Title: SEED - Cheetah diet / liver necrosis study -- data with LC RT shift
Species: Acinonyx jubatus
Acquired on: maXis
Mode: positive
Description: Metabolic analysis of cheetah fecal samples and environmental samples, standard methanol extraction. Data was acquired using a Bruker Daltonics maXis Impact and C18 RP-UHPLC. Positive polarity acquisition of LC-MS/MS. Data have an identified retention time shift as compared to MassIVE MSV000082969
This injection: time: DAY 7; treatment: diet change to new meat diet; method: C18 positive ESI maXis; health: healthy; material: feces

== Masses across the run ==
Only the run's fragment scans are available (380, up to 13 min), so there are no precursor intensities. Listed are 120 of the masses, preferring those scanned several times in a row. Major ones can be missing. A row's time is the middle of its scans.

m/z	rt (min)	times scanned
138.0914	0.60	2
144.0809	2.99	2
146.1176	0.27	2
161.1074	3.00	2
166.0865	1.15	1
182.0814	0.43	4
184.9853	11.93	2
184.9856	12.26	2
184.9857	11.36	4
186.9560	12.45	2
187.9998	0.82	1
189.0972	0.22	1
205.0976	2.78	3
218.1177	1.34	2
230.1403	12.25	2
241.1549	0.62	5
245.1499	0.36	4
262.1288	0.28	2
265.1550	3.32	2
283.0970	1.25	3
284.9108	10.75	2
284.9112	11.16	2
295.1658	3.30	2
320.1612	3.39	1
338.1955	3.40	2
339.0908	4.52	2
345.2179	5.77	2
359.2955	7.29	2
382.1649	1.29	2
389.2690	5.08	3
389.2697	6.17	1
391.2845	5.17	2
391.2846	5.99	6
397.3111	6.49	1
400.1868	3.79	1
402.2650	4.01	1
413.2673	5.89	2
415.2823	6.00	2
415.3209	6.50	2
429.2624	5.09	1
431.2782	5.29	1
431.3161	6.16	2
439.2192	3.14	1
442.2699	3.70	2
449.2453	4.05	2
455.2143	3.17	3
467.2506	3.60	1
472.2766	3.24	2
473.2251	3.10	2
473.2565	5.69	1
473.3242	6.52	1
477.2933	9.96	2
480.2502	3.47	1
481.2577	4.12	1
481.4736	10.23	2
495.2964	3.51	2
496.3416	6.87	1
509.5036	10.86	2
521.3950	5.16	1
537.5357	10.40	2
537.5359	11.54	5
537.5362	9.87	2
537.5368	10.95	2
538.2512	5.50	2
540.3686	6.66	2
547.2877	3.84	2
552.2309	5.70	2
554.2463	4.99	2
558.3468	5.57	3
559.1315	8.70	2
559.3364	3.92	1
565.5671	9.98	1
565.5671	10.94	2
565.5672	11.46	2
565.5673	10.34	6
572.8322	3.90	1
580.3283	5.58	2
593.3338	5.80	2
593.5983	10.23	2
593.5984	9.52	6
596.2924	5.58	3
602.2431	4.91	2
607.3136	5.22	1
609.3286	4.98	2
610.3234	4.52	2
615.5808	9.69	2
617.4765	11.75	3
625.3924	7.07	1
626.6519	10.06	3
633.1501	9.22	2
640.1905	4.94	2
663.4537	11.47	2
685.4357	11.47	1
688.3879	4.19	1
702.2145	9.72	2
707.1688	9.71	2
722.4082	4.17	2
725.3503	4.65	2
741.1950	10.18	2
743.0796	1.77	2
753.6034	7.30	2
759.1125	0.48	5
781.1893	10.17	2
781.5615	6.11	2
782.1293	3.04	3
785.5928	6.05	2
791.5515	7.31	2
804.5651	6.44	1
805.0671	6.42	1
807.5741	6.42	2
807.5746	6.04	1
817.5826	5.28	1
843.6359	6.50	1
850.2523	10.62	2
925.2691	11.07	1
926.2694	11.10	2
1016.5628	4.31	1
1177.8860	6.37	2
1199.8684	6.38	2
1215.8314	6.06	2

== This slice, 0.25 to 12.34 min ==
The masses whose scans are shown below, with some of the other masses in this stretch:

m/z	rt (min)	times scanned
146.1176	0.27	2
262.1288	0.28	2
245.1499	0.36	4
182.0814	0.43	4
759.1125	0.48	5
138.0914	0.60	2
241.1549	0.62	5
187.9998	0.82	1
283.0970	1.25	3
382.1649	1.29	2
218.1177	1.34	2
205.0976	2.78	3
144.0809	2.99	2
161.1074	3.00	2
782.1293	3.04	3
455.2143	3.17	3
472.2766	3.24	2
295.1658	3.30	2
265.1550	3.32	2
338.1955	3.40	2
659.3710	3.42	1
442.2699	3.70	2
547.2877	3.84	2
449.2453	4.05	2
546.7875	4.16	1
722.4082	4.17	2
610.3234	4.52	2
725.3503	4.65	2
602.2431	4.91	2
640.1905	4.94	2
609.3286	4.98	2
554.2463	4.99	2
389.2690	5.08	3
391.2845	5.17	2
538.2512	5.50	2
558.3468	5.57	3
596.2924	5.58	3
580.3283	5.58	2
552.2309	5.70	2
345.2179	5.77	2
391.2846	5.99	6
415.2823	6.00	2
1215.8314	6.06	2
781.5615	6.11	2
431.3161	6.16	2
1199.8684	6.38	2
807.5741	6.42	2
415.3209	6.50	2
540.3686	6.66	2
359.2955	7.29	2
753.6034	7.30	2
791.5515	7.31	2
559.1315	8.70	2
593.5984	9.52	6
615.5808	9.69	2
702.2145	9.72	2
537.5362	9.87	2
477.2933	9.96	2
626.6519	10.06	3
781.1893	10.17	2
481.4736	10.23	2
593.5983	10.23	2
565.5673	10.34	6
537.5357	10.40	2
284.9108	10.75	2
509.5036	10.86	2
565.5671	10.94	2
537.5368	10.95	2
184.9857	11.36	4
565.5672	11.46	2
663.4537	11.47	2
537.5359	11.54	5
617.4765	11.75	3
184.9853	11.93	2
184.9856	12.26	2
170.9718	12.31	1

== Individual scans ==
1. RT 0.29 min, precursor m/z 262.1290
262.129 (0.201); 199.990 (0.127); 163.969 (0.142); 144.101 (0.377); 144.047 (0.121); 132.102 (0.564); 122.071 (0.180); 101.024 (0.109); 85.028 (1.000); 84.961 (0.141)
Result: Level 3: CAR 4:1;O2 | C11H19NO6 | [M+H]+.
Peak assignments:
- m/z 85.028 C4H5O2+ (loss of C7H15NO4)
- m/z 101.024 C4H5O3+ (loss of C7H15NO3)
- m/z 132.102 C6H14NO2+ (loss of C5H6O4)
- m/z 144.101 C7H14NO2+ (loss of C4H6O4)
- m/z 262.129 C11H20NO6+ (precursor)

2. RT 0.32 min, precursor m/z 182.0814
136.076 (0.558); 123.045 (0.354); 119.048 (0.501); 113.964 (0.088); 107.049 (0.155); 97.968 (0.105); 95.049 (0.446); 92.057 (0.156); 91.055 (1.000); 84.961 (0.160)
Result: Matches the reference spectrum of Tyrosine. Formula C9H11NO3, ion [M+H]+, structure NC(Cc1ccc(O)cc1)C(=O)O.
Peak assignments:
- m/z 91.055 C7H7+ benzyl/tropylium
- m/z 95.049 C6H7O+ (piece *c1ccc(O)cc1)
- m/z 107.049 C7H7O+ hydroxybenzyl
- m/z 119.048 C8H7O+ (loss of CH5NO2)
- m/z 123.045 C7H7O2+ (loss of C2H5NO)
- m/z 136.076 C8H10NO+ tyrosine immonium

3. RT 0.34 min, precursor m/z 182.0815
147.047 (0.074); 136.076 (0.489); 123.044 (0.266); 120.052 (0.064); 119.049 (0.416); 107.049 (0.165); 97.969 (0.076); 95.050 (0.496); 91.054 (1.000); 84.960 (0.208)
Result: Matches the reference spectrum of Tyrosine. Formula C9H11NO3, ion [M+H]+, structure NC(Cc1ccc(O)cc1)C(=O)O.
Peak assignments:
- m/z 91.054 C7H7+ benzyl/tropylium
- m/z 95.050 C6H7O+ (piece *c1ccc(O)cc1)
- m/z 107.049 C7H7O+ hydroxybenzyl
- m/z 119.049 C8H7O+ (loss of CH5NO2)
- m/z 123.044 C7H7O2+ (loss of C2H5NO)
- m/z 136.076 C8H10NO+ tyrosine immonium

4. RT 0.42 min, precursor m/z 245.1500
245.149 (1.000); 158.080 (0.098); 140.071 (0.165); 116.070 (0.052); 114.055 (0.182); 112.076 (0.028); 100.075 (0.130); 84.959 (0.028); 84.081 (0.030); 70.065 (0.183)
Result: Ion C11H21N2O4+, likely [M]+ of C11H21N2O4; structure open.
Peak assignments:
- m/z 70.065 C4H8N+ (loss of C7H13NO4)
- m/z 84.081 C5H10N+ (loss of C6H11NO4)
- m/z 100.075 C5H10NO+ (loss of C6H11NO3)
- m/z 112.076 C6H10NO+ (loss of C5H11NO3)
- m/z 114.055 C5H8NO2+ (loss of C6H13NO2)
- m/z 116.070 C5H10NO2+ (loss of C6H11NO2)
- m/z 140.071 C7H10NO2+ (loss of C4H11NO2)
- m/z 158.080 C7H12NO3+ (loss of C4H9NO)
- m/z 245.149 C11H21N2O4+ (precursor)
Candidates for C11H21N2O4 [M]+, with the chance of each:
- C[N+](C)(C)C(CO)C(=O)N1CCCC1C(=O)O (in silico) 18%
- other 82%

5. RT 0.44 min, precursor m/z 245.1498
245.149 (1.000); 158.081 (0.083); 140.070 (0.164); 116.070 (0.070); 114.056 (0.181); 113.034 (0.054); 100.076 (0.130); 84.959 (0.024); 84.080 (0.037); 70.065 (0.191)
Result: Ion C11H21N2O4+, likely [M]+ of C11H21N2O4; structure open.
Peak assignments:
- m/z 70.065 C4H8N+ (loss of C7H13NO4)
- m/z 84.080 C5H10N+ (loss of C6H11NO4)
- m/z 100.076 C5H10NO+ (loss of C6H11NO3)
- m/z 113.034 C4H5N2O2+ (loss of C7H16O2)
- m/z 114.056 C5H8NO2+ (loss of C6H13NO2)
- m/z 116.070 C5H10NO2+ (loss of C6H11NO2)
- m/z 140.070 C7H10NO2+ (loss of C4H11NO2)
- m/z 158.081 C7H12NO3+ (loss of C4H9NO)
- m/z 245.149 C11H21N2O4+ (precursor)
Candidates for C11H21N2O4 [M]+, with the chance of each:
- C[N+](C)(C)C(CO)C(=O)N1CCCC1C(=O)O (in silico) 18%
- other 82%

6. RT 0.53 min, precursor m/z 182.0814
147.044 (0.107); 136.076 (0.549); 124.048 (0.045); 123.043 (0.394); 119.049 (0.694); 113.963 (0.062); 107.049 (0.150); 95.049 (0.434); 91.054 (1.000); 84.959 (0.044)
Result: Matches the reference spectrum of Tyrosine. Formula C9H11NO3, ion [M+H]+, structure NC(Cc1ccc(O)cc1)C(=O)O.
Peak assignments:
- m/z 91.054 C7H7+ benzyl/tropylium
- m/z 95.049 C6H7O+ (piece *c1ccc(O)cc1)
- m/z 107.049 C7H7O+ hydroxybenzyl
- m/z 119.049 C8H7O+ (loss of CH5NO2)
- m/z 123.043 C7H7O2+ (loss of C2H5NO)
- m/z 136.076 C8H10NO+ tyrosine immonium

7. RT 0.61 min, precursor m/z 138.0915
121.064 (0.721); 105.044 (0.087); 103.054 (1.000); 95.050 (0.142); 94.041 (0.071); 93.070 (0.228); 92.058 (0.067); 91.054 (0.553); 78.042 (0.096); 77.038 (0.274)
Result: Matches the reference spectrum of Tyramine. Formula C8H11NO, ion [M+H]+, structure NCCc1ccc(O)cc1.
Peak assignments:
- m/z 77.038 C6H5+ phenyl
- m/z 91.054 C7H7+ benzyl/tropylium
- m/z 93.070 C7H9+ (loss of CH3NO)
- m/z 95.050 C6H7O+ (loss of C2H5N)
- m/z 103.054 C8H7+ (loss of H2O + NH3)
- m/z 121.064 C8H9O+ (loss of NH3)

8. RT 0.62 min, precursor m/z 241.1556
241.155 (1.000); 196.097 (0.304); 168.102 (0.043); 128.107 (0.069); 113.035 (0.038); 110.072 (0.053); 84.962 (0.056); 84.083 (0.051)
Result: Composition C12H21N2O3+; not identified further.
Peak assignments:
- m/z 113.035 C4H5N2O2+ (loss of C8H16O)
- m/z 128.107 C7H14NO+ (loss of C5H7NO2)
- m/z 168.102 C9H14NO2+ (loss of C3H7NO)
- m/z 196.097 C10H14NO3+ (loss of C2H7N)
- m/z 241.155 C12H21N2O3+ (precursor)

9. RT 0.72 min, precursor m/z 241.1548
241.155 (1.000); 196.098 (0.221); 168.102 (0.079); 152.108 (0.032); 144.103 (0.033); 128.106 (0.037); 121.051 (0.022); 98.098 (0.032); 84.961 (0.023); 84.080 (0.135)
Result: Composition C12H21N2O3+; not identified further.
Peak assignments:
- m/z 84.080 C5H10N+ (loss of C7H11NO3)
- m/z 128.106 C7H14NO+ (loss of C5H7NO2)
- m/z 168.102 C9H14NO2+ (loss of C3H7NO)
- m/z 196.098 C10H14NO3+ (loss of C2H7N)
- m/z 241.155 C12H21N2O3+ (precursor)

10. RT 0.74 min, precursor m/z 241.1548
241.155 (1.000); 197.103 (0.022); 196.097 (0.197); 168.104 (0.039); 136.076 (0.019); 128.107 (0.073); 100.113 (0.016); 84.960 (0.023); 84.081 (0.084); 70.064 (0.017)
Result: Composition C12H21N2O3+; not identified further.
Peak assignments:
- m/z 70.064 C4H8N+ (loss of C8H13NO3)
- m/z 84.081 C5H10N+ (loss of C7H11NO3)
- m/z 128.107 C7H14NO+ (loss of C5H7NO2)
- m/z 136.076 C8H10NO+ (loss of C4H11NO2)
- m/z 196.097 C10H14NO3+ (loss of C2H7N)
- m/z 241.155 C12H21N2O3+ (precursor)

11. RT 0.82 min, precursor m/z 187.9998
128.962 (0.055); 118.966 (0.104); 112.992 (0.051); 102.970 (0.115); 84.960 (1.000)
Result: Likely inorganic or metal-containing ion.

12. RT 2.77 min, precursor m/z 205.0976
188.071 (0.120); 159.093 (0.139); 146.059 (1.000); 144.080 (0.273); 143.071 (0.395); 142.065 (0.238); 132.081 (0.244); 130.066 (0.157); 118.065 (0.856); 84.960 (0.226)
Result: [M+H]+ of Tryptophan (C11H12N2O2); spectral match. NC(Cc1c[nH]c2ccccc12)C(=O)O.
Peak assignments:
- m/z 118.065 C8H8N+ (piece *c1c[nH]c2ccccc12)
- m/z 132.081 C9H10N+ (piece *Cc1c[nH]c2ccccc12)
- m/z 142.065 C10H8N+ (loss of CH5NO2)
- m/z 144.080 C10H10N+ (loss of CH3NO2)
- m/z 146.059 C9H8NO+ (loss of C2H5NO)
- m/z 159.093 C10H11N2+ tryptophan immonium
- m/z 188.071 C11H10NO2+ (loss of NH3)

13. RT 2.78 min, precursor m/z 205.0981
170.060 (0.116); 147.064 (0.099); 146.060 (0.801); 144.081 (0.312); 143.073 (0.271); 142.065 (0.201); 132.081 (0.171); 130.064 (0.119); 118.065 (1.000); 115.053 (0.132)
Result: Putatively Tryptophan (C11H12N2O2, [M+H]+): NC(Cc1c[nH]c2ccccc12)C(=O)O.
Peak assignments:
- m/z 118.065 C8H8N+ (piece *c1c[nH]c2ccccc12)
- m/z 132.081 C9H10N+ (piece *Cc1c[nH]c2ccccc12)
- m/z 142.065 C10H8N+ (loss of CH5NO2)
- m/z 143.073 C10H9N+•
- m/z 144.081 C10H10N+ (loss of CH3NO2)
- m/z 146.060 C9H8NO+ (loss of C2H5NO)
- m/z 170.060 C11H8NO+ (loss of H2O + NH3)

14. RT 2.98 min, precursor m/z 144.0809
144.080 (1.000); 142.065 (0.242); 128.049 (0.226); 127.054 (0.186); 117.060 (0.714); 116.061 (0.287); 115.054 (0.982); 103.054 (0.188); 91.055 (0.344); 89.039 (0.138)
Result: Composition C10H10N+; not identified further.
Peak assignments:
- m/z 89.039 C7H5+ (loss of C3H5N)
- m/z 91.055 C7H7+ (loss of C3H3N)
- m/z 103.054 C8H7+ (loss of C2H3N)
- m/z 115.054 C9H7+ (loss of CH3N)
- m/z 116.061 C9H8+•
- m/z 127.054 C10H7+ (loss of NH3)
- m/z 128.049 C9H6N+ (loss of CH4)
- m/z 144.080 C10H10N+ (precursor)

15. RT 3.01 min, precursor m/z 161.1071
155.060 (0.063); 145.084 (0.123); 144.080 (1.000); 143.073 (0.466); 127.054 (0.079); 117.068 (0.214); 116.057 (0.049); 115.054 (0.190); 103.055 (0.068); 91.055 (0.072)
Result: Likely Tryptamine, NCCc1c[nH]c2ccccc12 (C10H12N2, [M+H]+).
Peak assignments:
- m/z 91.055 C7H7+ (loss of C3H6N2)
- m/z 115.054 C9H7+ (loss of CH6N2)
- m/z 143.073 C10H9N+•
- m/z 144.080 C10H10N+ (loss of NH3)
Candidates for C10H12N2 [M+H]+, with the chance of each:
- Tryptamine, NCCc1c[nH]c2ccccc12 83%
- other 17%

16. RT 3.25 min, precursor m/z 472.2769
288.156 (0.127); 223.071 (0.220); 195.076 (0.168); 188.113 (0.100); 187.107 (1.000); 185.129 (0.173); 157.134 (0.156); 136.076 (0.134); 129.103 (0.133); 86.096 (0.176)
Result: Ion C21H38N5O7+, likely [M+H]+ of C21H37N5O7; structure open.
Peak assignments:
- m/z 86.096 C5H12N+
- m/z 129.103 C6H13N2O+
- m/z 136.076 C8H10NO+
- m/z 157.134 C8H17N2O+
- m/z 185.129 C9H17N2O2+
- m/z 187.107 C8H15N2O3+
- m/z 195.076 C9H11N2O3+
- m/z 223.071 C10H11N2O4+
- m/z 288.156 C12H22N3O5+ (loss of C9H16N2O2)
Candidates for C21H37N5O7 [M+H]+, with the chance of each:
- CC(C)CC(N)C(=O)NC(C)C(=O)NC(C(=O)N1CCCC1C(=O)NC(C)C(=O)O)C(C)O (in silico) 8%
- CCC(C)C(N)C(=O)NC(C)C(=O)NC(C(=O)N1CCCC1C(=O)NC(C)C(=O)O)C(C)O (in silico) 3%
- other 89%

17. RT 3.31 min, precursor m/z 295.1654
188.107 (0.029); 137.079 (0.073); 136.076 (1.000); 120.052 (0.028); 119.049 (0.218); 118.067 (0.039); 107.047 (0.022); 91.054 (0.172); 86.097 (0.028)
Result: H-Tyr-Leu-OH, CC(C)CC(NC(=O)C(N)Cc1ccc(O)cc1)C(=O)O or a close isomer (C15H22N2O4, [M+H]+).
Peak assignments:
- m/z 91.054 C7H7+
- m/z 119.049 C8H7O+ (loss of C7H16N2O3)
- m/z 136.076 C8H10NO+ (loss of C7H13NO3)
Candidates for C15H22N2O4 [M+H]+, with the chance of each:
- H-Tyr-Leu-OH, CC(C)CC(NC(=O)C(N)Cc1ccc(O)cc1)C(=O)O 40%
- H-Tyr-Ile-OH, CCC(C)C(NC(=O)C(N)Cc1ccc(O)cc1)C(=O)O 9%
- other 51%

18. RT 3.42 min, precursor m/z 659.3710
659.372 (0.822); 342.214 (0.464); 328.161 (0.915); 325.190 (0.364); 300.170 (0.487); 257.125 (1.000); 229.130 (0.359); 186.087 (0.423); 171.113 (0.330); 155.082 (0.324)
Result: Fragments with one fitting formula: 171.113 C8H15N2O2+, 155.082 C7H11N2O2+.

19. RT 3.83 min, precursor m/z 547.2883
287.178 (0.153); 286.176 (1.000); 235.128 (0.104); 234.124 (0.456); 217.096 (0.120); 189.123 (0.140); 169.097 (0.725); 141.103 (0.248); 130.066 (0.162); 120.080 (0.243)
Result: Ion C26H39N6O7+, likely [M+H]+ of C26H38N6O7; structure open. Likely class: Polypeptides.
Peak assignments:
- m/z 120.080 C8H10N+
- m/z 141.103 C7H13N2O+
- m/z 169.097 C8H13N2O2+
- m/z 189.123 C8H17N2O3+
- m/z 217.096 C12H13N2O2+
- m/z 234.124 C12H16N3O2+
- m/z 286.176 C13H24N3O4+
Candidates for C26H38N6O7 [M+H]+, with the chance of each:
- CC(NC(=O)C1CCCN1C(=O)C(Cc1ccccc1)NC(=O)C(N)CC(N)=O)C(=O)NC(C(=O)O)C(C)C (in silico) 23%
- other 77%

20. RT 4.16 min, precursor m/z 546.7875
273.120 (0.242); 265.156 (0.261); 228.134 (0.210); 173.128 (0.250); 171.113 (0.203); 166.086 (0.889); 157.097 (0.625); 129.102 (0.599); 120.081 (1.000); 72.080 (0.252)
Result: Fragments with one fitting formula: 129.102 C6H13N2O+, 120.081 C8H10N+, 72.080 C4H10N+.

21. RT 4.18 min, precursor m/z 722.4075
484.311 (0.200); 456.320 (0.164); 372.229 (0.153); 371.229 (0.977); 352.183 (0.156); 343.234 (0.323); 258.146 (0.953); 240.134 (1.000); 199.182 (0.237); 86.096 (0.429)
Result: Ion C34H56N7O10+, likely [M+H]+ of C34H55N7O10; structure open.
Peak assignments:
- m/z 86.096 C5H12N+
- m/z 240.134 C11H18N3O3+
- m/z 343.234 C16H31N4O4+
- m/z 352.183 C12H26N5O7+

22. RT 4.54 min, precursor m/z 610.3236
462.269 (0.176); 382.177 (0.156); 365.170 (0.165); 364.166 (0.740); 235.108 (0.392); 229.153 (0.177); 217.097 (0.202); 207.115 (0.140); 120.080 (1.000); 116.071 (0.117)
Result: Ion C32H44N5O7+, likely [M+H]+ of C32H43N5O7; structure open.
Peak assignments:
- m/z 116.071 C5H10NO2+
- m/z 120.080 C8H10N+
- m/z 217.097 C12H13N2O2+
- m/z 235.108 C12H15N2O3+
- m/z 364.166 C21H22N3O3+
- m/z 382.177 C21H24N3O4+
Candidates for C32H43N5O7 [M+H]+, with the chance of each:
- CC(C)CC(NC(=O)C(Cc1ccccc1)NC(=O)C(CO)NC(=O)C(N)Cc1ccccc1)C(=O)N1CCCC1C(=O)O (in silico) 14%
- CCC(C)C(NC(=O)C(Cc1ccccc1)NC(=O)C(CO)NC(=O)C(N)Cc1ccccc1)C(=O)N1CCCC1C(=O)O (in silico) 10%
- other 76%

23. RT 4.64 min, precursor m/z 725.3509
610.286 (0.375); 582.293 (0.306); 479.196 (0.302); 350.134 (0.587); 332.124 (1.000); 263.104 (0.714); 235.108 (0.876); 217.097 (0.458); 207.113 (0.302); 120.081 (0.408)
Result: Ion C36H49N6O10+, likely [M+H]+ of C36H48N6O10; structure open.
Peak assignments:
- m/z 120.081 C8H10N+
- m/z 207.113 C11H15N2O2+
- m/z 217.097 C12H13N2O2+
- m/z 235.108 C12H15N2O3+
- m/z 263.104 C14H11N6+
- m/z 332.124 C16H18N3O5+
- m/z 350.134 C16H20N3O6+
- m/z 479.196 C27H29NO7+•
- m/z 582.293 C30H40N5O7+ (loss of C6H9NO3)
- m/z 610.286 C31H40N5O8+ (loss of C5H9NO2)

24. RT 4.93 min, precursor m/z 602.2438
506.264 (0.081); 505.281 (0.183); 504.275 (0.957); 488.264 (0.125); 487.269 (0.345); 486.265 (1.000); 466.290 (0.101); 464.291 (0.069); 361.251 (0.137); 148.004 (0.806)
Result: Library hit: O=S(=O)(O)OC1CCC2(C)C(CCC3C2CC(O)C2(C)C(C(C)CCC(=O)NCCS(=O)(=O)O)CCC32)C1; C26H45NO9S2; [M+Na]+.
Peak assignments:
- m/z 148.004 C2H7NNaO3S+
- m/z 486.265 C25H42O7S+•
- m/z 504.275 C26H43NNaO5S+ (loss of H2O4S)
- m/z 505.281 C25H45O8S+ (loss of CNNaOS)

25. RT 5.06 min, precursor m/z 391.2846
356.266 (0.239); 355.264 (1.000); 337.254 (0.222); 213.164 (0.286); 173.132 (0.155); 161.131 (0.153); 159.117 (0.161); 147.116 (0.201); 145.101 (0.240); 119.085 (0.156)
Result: [M+H-H2O]+ of cholic acid (C24H40O5); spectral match. C1CC(O)CC2CC(O)C3C(CC(O)C4(C)C(C(C)CCC(=O)O)CCC34)C12C The spectrum does not separate it from 3a,4b,7a-trihydroxy-5b-cholanoic acid (CC(CCC(=O)O)C1CCC2C3C(O)CC4C(O)C(O)CCC4(C)C3CCC12C).
Peak assignments:
- m/z 119.085 C9H11+
- m/z 145.101 C11H13+
- m/z 147.116 C11H15+
- m/z 159.117 C12H15+
- m/z 173.132 C13H17+
- m/z 213.164 C16H21+ (loss of C8H18O4)
- m/z 355.264 C24H35O2+ (loss of 2 H2O)

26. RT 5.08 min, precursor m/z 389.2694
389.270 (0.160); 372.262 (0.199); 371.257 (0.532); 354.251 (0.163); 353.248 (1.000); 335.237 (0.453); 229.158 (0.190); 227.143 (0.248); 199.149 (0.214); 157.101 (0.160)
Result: Composition C24H37O4+; not identified further. Likely class: Steroids and steroid derivatives.
Peak assignments:
- m/z 157.101 C12H13+
- m/z 199.149 C15H19+ (loss of C9H18O4)
- m/z 227.143 C16H19O+ (loss of C8H18O3)
- m/z 229.158 C16H21O+ (loss of C8H16O3)
- m/z 335.237 C24H31O+ (loss of 3 H2O)
- m/z 353.248 C24H33O2+ (loss of 2 H2O)
- m/z 371.257 C24H35O3+ (loss of H2O)
- m/z 389.270 C24H37O4+ (precursor)
Candidates, with the chance of each:
- 3beta-Hydroxy-11-oxo-5beta-chol-8-en-24-oic Acid, CC(CCC(=O)O)C1CCC2C3=C(C(=O)CC21C)C1(C)CCC(O)CC1CC3 as [M+H]+ 4%
- 3,12-Diketocholanic acid, CC(CCC(=O)O)C1CCC2C3CCC4CC(=O)CCC4(C)C3CC(=O)C12C as [M+H]+ 4%
- 3beta,7alpha,12alpha-Trihydroxychol-5-en-24-oic Acid, CC(CCC(=O)O)C1CCC2C3C(O)C=C4CC(O)CCC4(C)C3CC(O)C12C as [M+H-H2O]+ 3%
- other 89%

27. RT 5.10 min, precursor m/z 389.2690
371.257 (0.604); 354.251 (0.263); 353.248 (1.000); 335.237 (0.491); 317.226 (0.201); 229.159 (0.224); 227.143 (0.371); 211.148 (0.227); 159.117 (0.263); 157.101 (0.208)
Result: Level 2: 3alpha,6beta,7beta,12alpha-Tetrahydroxy-5beta-cholan-24-oic Acid | C24H40O6 | [M+H-2H2O]+ | CC(CCC(=O)O)C1CCC2C3C(O)C(O)C4CC(O)CCC4(C)C3CC(O)C12C Alternative with the same formula: 2b-Hydroxycholate (CC(CCC(=O)O)C1CCC2C3C(O)CC4CC(O)C(O)CC4(C)C3CC(O)C12C).
Peak assignments:
- m/z 157.101 C12H13+
- m/z 159.117 C12H15+
- m/z 211.148 C16H19+ (loss of C8H18O4)
- m/z 227.143 C16H19O+ (loss of C8H18O3)
- m/z 229.159 C16H21O+ (loss of C8H16O3)
- m/z 317.226 C24H29+
- m/z 335.237 C24H31O+ (loss of 3 H2O)
- m/z 353.248 C24H33O2+ (loss of 2 H2O)
- m/z 371.257 C24H35O3+ (loss of H2O)

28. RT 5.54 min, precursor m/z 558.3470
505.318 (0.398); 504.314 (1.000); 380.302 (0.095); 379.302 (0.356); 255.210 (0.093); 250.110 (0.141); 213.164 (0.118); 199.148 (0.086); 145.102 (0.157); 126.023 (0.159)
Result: Ion C29H52NO7S+, likely [M+H]+ of C29H51NO7S; structure open.
Peak assignments:
- m/z 126.023 C2H8NO3S+
- m/z 145.102 C11H13+
- m/z 199.148 C15H19+
- m/z 213.164 C16H21+
- m/z 250.110 C10H20NO4S+
- m/z 255.210 C19H27+
- m/z 379.302 C24H43OS+ (loss of C5H9NO6)
- m/z 504.314 C29H46NO4S+ (loss of 3 H2O)
Candidates for C29H51NO7S [M+H]+, with the chance of each:
- CC(CCCC(C)C1CCC2C3C(O)CC4CC(O)CCC4(C)C3CC(O)C12C)C(=O)NCCS(=O)(=O)O 44%
- other 56%

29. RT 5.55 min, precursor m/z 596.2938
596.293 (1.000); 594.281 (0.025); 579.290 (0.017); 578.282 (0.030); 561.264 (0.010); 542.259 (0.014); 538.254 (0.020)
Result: Ion C34H36F2N7O+; neutral C34H35F2N7O, RDBE 20; structure open.
Peak assignments:
- m/z 538.254 C31H30F2N7+ (loss of C3H6O)
- m/z 578.282 C34H34F2N7+ (loss of H2O)
- m/z 579.290 C34H35F2N7+•
- m/z 596.293 C34H36F2N7O+ (precursor)

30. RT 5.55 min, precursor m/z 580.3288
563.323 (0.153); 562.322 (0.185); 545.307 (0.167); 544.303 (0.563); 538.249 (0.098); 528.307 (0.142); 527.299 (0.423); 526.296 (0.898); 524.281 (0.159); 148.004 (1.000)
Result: Elutes with scan 28, and the two masses fit one molecule, C29H51NO7S, as [M+H]+ there and [M+Na]+ here. The ion is then C29H51NNaO7S+.
Peak assignments:
- m/z 148.004 C2H7NNaO3S+
- m/z 563.323 C29H50NNaO6S+•

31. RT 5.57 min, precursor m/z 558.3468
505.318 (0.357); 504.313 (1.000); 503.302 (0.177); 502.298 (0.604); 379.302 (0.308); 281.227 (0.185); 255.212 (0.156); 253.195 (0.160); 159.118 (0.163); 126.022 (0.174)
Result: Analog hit: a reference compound | CC(CCC(O)C(C)C(=O)NCCS(=O)(=O)O)C1CCC2C3C(O)CC4CC(O)CCC4(C)C3CC(O)C12C | [M+H]+ | delta -15.9949 | -O. 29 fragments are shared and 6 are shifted. Formula C29H51NO7S, [M+H]+. Suggests one oxygen fewer (a deoxy form). The link is tentative.
Peak assignments:
- m/z 126.022 C2H8NO3S+
- m/z 159.118 C12H15+
- m/z 253.195 C19H25+
- m/z 255.212 C19H27+
- m/z 281.227 C21H29+
- m/z 379.302 C24H43OS+ (loss of C5H9NO6)
- m/z 504.313 C29H46NO4S+ (loss of 3 H2O)

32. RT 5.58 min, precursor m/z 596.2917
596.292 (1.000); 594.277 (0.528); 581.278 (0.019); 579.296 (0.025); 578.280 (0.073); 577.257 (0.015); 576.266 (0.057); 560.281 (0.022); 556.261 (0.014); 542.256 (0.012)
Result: C26H46NO14+ fits the precursor's mass; [M+H]+ of C26H45NO14. Structure not assigned.
Peak assignments:
- m/z 578.280 C26H44NO13+ (loss of H2O)
- m/z 596.292 C26H46NO14+ (precursor)

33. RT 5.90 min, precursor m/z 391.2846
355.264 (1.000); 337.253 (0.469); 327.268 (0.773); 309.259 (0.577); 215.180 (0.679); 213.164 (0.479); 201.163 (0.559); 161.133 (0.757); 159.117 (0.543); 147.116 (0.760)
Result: Putatively 12-Ketolithocholic acid (C24H38O4, [M+H]+): CC(CCC(=O)O)C1CCC2C3CCC4CC(O)CCC4(C)C3CC(=O)C12C.
Peak assignments:
- m/z 147.116 C11H15+
- m/z 159.117 C12H15+
- m/z 161.133 C12H17+
- m/z 201.163 C15H21+ (loss of C9H18O4)
- m/z 213.164 C16H21+ (loss of C8H18O4)
- m/z 215.180 C16H23+ (loss of C8H16O4)
- m/z 309.259 C23H33+
- m/z 327.268 C23H35O+ (loss of CH2O2 + H2O)
- m/z 337.253 C24H33O+ (loss of 3 H2O)
- m/z 355.264 C24H35O2+ (loss of 2 H2O)

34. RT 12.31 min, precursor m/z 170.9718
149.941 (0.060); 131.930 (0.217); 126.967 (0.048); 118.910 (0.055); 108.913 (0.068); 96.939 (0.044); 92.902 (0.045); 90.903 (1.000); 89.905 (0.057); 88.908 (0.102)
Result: Likely inorganic or metal-containing ion.

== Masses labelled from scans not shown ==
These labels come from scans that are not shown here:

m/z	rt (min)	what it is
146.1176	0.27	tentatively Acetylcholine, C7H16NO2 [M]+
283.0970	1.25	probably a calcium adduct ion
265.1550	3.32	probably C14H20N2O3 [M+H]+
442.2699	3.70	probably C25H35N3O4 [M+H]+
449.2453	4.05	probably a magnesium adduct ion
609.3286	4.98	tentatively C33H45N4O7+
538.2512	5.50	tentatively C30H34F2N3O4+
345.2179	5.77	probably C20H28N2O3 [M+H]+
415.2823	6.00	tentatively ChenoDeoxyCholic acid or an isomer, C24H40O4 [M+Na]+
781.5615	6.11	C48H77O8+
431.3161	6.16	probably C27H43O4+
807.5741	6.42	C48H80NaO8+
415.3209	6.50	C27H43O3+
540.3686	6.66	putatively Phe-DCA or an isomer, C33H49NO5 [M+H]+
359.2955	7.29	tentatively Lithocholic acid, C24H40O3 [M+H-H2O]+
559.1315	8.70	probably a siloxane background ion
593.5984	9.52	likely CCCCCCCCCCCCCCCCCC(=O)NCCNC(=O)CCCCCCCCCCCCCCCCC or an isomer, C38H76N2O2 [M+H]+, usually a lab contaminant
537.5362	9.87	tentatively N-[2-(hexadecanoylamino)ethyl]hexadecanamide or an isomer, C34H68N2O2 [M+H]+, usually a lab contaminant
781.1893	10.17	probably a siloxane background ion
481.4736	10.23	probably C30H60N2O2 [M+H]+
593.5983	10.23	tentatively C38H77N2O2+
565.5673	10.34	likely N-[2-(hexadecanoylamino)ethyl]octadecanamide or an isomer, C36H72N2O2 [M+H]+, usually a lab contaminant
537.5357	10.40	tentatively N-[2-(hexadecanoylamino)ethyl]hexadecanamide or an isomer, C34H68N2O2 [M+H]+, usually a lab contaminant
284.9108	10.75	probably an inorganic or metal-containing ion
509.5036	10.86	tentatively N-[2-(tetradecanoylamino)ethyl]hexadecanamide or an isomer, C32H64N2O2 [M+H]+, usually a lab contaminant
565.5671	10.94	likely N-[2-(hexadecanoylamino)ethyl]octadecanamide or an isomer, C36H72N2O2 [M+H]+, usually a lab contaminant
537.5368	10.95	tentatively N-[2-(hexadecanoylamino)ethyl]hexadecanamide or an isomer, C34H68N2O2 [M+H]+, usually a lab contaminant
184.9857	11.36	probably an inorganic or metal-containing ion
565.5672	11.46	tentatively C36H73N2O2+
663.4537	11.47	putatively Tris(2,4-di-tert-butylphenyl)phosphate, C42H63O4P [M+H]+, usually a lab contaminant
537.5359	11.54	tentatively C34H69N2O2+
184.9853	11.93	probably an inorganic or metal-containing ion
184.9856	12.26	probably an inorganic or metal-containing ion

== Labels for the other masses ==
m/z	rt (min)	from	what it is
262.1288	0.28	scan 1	CAR 4:1;O2, C11H19NO6 [M+H]+
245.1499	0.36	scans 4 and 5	probably C11H21N2O4 [M]+
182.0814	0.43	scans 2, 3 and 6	putatively Tyrosine, C9H11NO3 [M+H]+
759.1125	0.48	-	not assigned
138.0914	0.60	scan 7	putatively Tyramine, C8H11NO [M+H]+
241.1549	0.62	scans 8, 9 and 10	C12H21N2O3+
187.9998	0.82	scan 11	probably an inorganic or metal-containing ion
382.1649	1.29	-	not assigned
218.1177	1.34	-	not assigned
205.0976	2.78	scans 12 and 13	putatively Tryptophan, C11H12N2O2 [M+H]+
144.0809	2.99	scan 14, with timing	probably [M+H-NH3]+ of the molecule that gives 161.1074 (likely Tryptamine)
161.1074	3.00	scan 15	likely Tryptamine, C10H12N2 [M+H]+
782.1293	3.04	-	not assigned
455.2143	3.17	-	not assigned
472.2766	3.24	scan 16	probably C21H37N5O7 [M+H]+
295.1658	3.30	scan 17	H-Tyr-Leu-OH or an isomer, C15H22N2O4 [M+H]+
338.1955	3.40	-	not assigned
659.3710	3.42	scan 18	not assigned
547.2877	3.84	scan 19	probably C26H38N6O7 [M+H]+
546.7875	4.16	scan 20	not assigned
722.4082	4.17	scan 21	probably C34H55N7O10 [M+H]+
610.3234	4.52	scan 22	probably C32H43N5O7 [M+H]+
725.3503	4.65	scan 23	probably C36H48N6O10 [M+H]+
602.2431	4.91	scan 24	putatively CC(CCC(=O)NCCS(=O)(=O)O)C1CCC2C3CCC4CC(OS(=O)(=O)O)CCC4(C)C3CC(O)C12C, C26H45NO9S2 [M+Na]+
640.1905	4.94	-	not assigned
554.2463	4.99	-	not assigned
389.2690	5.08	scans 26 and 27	putatively 3alpha,6beta,7beta,12alpha-Tetrahydroxy-5beta-cholan-24-oic Acid or an isomer, C24H40O6 [M+H-2H2O]+
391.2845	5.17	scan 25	putatively cholic acid or an isomer, C24H40O5 [M+H-H2O]+
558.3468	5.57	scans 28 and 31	probably C29H51NO7S [M+H]+
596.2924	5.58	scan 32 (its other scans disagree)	probably C26H45NO14 [M+H]+
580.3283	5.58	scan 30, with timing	probably [M+Na]+ of the molecule that gives 558.3468 (C29H51NO7S)
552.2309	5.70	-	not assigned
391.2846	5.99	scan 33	putatively 12-Ketolithocholic acid, C24H38O4 [M+H]+
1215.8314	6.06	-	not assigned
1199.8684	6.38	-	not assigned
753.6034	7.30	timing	probably [2M+H]+ of the molecule that gives 359.2955 (tentatively Lithocholic acid)
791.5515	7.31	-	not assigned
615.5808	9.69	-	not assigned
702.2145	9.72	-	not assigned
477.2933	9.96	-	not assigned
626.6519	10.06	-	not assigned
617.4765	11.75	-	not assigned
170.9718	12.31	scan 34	probably an inorganic or metal-containing ion

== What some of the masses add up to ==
- At 3.00 min, 2 masses probably come from one molecule, likely Tryptamine (C10H12N2): 161.1074 [M+H]+ and 144.0809 [M+H-NH3]+.
- At 5.57 min, 2 masses probably come from one molecule, C29H51NO7S: 558.3468 [M+H]+ and 580.3283 [M+Na]+.
- At 7.29 min, 2 masses probably come from one molecule, tentatively Lithocholic acid (C24H40O3): 359.2955 [M+H-H2O]+ and 753.6034 [2M+H]+.